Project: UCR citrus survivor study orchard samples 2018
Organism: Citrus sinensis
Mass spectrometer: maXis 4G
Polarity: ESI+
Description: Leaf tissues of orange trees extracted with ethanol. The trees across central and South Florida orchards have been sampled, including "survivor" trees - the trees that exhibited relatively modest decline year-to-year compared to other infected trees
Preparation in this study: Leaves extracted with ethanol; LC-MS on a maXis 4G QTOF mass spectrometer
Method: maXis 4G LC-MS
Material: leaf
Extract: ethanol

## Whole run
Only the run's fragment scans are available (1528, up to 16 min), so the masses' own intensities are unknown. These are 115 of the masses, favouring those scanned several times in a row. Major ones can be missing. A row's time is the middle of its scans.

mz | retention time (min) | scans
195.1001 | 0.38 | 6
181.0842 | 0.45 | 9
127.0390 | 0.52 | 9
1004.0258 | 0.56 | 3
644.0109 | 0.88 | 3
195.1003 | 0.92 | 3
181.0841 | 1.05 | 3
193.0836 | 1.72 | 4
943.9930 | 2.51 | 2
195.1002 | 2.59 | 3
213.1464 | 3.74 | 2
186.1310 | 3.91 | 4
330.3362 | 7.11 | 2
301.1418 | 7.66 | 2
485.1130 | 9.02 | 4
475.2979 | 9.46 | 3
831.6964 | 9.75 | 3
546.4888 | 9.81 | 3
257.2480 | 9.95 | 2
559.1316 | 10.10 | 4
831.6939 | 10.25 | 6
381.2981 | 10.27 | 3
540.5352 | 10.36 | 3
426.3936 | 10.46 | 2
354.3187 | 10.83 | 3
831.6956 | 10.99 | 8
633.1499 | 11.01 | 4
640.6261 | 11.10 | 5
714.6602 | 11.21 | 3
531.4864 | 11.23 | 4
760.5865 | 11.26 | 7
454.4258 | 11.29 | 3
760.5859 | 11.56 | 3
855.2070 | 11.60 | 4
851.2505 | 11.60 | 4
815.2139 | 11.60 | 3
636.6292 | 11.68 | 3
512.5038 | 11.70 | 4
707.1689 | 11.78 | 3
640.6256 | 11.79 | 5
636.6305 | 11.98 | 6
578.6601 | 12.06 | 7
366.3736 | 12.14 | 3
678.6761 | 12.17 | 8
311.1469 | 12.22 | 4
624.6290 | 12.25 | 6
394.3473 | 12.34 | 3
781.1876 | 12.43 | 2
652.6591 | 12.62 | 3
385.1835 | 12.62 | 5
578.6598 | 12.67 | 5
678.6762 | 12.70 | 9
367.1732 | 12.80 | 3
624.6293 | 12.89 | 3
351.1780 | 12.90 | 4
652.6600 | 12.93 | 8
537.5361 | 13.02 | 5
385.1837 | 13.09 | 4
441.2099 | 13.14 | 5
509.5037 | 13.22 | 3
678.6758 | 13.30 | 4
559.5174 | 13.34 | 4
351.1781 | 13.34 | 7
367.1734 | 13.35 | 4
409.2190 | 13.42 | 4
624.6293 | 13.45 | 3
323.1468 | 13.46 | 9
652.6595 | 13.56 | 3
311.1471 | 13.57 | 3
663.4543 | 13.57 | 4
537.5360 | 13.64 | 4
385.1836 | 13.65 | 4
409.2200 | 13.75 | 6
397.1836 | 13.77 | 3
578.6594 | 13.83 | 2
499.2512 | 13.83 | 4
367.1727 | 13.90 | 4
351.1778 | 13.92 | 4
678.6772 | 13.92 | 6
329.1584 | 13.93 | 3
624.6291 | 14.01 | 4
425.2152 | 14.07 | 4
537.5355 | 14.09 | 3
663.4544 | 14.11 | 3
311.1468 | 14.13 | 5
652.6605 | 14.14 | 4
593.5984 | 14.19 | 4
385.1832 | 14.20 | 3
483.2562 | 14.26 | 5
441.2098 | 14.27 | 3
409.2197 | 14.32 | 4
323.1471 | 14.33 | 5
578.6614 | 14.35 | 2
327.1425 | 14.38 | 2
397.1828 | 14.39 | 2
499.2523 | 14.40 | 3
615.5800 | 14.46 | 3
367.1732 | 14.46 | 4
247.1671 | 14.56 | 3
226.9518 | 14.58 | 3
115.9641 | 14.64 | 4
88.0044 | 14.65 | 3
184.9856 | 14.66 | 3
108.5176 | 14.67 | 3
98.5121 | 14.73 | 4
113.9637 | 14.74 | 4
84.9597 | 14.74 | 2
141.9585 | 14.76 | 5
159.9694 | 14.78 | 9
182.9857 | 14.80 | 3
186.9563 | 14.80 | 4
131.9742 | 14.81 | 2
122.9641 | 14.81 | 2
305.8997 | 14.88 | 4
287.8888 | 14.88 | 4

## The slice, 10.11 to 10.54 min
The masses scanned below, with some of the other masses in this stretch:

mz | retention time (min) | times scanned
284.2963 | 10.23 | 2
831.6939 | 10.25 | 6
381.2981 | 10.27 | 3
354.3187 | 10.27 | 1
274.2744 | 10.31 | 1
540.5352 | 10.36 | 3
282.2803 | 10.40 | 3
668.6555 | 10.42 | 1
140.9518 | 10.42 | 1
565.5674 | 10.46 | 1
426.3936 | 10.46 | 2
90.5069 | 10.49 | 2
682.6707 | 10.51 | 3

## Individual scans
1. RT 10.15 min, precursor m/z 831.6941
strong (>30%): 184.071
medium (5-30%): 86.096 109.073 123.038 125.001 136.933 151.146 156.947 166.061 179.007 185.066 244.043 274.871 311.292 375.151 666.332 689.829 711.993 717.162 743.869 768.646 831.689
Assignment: Ion formula probably C47H96N2O7P+.

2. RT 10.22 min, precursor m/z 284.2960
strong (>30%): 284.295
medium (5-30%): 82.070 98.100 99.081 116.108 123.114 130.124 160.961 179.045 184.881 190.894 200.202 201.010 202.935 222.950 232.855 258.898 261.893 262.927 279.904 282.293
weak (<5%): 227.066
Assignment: Ion formula probably C18H38NO+. This scan alone may not settle the call.

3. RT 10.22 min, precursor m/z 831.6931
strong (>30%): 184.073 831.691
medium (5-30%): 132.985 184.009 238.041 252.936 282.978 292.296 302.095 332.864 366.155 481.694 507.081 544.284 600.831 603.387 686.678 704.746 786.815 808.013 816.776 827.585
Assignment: Tentatively the lipid SM 42:0;O4 (C47H97N2O8P, [M+H-H2O]+).
Assigned peaks: 184.073 C5H15NO4P+; 686.678 C46H88NO2+; 831.691 precursor

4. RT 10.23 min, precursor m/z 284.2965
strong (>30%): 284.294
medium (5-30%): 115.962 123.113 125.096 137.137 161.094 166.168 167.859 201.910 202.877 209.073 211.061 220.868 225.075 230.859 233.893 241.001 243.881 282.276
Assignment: Ion formula probably C18H38NO+. This scan alone may not settle the call. Some main peaks are unassigned, so the spectrum may be mixed.

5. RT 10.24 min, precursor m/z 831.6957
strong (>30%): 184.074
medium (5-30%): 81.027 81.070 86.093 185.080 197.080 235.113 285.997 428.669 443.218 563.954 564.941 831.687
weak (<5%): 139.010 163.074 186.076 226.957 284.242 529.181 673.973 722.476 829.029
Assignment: Ion formula probably C47H96N2O7P+. Likely class: Glycerophospholipids.
Assigned peaks: 81.070 C6H9+; 184.074 C5H15NO4P+; 185.080 C9H13O4+; 197.080 C10H13O4+; 235.113 C17H15O+; 831.687 precursor

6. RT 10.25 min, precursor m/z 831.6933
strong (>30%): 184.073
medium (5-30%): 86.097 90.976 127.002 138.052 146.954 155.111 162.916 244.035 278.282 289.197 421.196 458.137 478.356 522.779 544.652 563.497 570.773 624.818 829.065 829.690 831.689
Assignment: Ion formula probably C47H96N2O7P+.
Assigned peaks: 86.097 C5H12N+; 127.002 C5H3O4+; 184.073 C5H15NO4P+; 244.035 C9H11NO5P+; 831.689 precursor

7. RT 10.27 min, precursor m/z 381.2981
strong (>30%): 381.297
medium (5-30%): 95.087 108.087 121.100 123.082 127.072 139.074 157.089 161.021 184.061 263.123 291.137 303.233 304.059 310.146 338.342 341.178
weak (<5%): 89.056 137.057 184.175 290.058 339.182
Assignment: The ion is C21H42NaO4+. This ion alone may not settle the call.

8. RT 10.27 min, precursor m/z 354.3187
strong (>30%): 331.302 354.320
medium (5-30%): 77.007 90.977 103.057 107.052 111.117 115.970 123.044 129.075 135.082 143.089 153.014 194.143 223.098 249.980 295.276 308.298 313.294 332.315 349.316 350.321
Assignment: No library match. No confident formula. Fragments with one fitting formula: 123.044 C7H7O2+, 111.117 C8H15+.

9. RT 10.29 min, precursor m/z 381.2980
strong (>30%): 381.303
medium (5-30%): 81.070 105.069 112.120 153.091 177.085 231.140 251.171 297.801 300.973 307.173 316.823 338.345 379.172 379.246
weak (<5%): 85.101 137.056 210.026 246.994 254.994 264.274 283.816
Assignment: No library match. No confident formula. Fragments with one fitting formula: 153.091 C9H13O2+, 105.069 C8H9+, 85.101 C6H13+, 81.070 C6H9+.

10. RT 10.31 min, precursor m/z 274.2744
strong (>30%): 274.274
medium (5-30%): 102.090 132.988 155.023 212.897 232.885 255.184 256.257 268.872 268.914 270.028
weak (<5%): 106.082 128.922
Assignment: Ion formula probably C16H36NO2+.

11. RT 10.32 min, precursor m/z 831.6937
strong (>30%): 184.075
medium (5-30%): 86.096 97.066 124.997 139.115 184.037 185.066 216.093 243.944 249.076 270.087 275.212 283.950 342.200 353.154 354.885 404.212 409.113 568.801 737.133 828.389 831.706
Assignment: Ion formula probably C47H96N2O7P+.

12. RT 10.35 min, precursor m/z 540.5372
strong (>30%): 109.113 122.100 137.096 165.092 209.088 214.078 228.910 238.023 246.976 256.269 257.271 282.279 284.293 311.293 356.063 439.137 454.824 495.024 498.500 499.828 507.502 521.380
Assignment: Ion formula probably C34H70NO3+. This scan alone may not settle the call. Some main peaks are unassigned, so the spectrum may be mixed.

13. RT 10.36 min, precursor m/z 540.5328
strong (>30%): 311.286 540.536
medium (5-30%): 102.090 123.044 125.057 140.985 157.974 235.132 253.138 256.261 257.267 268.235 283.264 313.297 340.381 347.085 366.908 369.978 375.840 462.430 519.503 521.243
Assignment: Ion formula probably C34H70NO3+. This scan alone may not settle the call.

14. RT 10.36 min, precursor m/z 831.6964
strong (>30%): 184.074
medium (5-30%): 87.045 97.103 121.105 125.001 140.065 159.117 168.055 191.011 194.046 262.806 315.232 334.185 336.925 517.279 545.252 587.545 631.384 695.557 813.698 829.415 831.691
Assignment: Tentatively the lipid SM 42:1;O3 (C47H95N2O7P, [M+H]+).
Assigned peaks: 87.045 C4H7O2+; 159.117 C12H15+; 184.074 C5H15NO4P+; 191.011 C6H8O5P+; 315.232 C21H31O2+; 831.691 precursor

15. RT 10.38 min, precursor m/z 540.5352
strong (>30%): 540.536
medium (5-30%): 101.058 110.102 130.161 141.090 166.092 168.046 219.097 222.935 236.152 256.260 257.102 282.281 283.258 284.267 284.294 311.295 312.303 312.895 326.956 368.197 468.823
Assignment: Ion formula probably C34H70NO3+.

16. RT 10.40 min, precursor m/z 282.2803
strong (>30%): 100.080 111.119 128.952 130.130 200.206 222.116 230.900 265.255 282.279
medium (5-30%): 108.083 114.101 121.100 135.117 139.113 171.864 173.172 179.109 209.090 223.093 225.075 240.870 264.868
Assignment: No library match. No confident formula.

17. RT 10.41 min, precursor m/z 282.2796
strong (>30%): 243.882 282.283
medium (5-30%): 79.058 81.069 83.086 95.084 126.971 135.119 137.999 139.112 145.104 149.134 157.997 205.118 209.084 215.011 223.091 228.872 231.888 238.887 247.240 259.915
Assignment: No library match. No confident formula. Fragments with one fitting formula: 139.112 C9H15O+, 83.086 C6H11+, 81.069 C6H9+.

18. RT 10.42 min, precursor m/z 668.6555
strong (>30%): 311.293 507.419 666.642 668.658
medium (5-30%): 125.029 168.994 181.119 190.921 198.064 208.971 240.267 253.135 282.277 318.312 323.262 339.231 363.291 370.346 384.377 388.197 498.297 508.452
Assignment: Ion formula probably C42H86NO4+. Some main peaks are unassigned, so the spectrum may be mixed.

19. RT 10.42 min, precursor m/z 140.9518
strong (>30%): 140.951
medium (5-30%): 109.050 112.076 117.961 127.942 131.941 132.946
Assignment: Reads as inorganic or metal-containing ion.

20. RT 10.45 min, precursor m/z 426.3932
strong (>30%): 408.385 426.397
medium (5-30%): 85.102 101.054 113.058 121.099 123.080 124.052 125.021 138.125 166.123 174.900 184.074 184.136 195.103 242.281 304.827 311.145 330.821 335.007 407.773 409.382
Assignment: Ion formula probably C26H52NO3+.
Assigned peaks: 85.102 C6H13+; 123.080 C8H11O+; 166.123 C10H16NO+; 408.385 C26H50NO2+ loss of H2O; 426.397 precursor

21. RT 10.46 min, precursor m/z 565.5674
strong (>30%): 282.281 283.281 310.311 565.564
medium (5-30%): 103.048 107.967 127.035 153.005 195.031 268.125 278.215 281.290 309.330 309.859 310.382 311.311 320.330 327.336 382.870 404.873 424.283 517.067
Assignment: Ion formula probably C36H73N2O2+. The call may need more than this one scan. Some main peaks are unassigned, so the spectrum may be mixed.

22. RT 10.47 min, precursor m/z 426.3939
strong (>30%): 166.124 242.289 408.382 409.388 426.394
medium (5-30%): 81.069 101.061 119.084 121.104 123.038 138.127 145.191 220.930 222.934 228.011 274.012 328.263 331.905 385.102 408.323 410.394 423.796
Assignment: The ion is C26H52NO3+.

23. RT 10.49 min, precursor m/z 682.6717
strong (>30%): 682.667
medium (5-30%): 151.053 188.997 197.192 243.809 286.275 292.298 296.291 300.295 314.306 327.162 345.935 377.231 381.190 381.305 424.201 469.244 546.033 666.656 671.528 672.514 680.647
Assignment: Ion formula probably C43H88NO4+. Some main peaks are unassigned, so the spectrum may be mixed.

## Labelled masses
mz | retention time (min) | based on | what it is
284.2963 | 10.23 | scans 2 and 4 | tentatively C18H38NO+
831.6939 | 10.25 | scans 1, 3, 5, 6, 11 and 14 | tentatively SM 42:0;O4, C47H97N2O8P [M+H-H2O]+
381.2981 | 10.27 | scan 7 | probably C21H42NaO4+
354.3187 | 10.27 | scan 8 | unassigned
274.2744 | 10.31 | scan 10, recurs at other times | tentatively C16H36NO2+ (perhaps background, or a peak's tail)
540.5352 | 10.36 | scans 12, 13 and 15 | tentatively C34H70NO3+ (the spectrum may be mixed)
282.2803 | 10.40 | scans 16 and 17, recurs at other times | unassigned (perhaps background, or a peak's tail)
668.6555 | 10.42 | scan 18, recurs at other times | tentatively C42H86NO4+ (the spectrum may be mixed) (perhaps background, or a peak's tail)
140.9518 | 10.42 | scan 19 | probably an inorganic or metal-containing ion
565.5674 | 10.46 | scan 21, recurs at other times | tentatively C36H73N2O2+ (the spectrum may be mixed) (perhaps background, or a peak's tail)
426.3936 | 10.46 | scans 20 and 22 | tentatively C26H52NO3+
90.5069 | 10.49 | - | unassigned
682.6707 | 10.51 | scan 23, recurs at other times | tentatively C43H88NO4+ (the spectrum may be mixed) (perhaps background, or a peak's tail)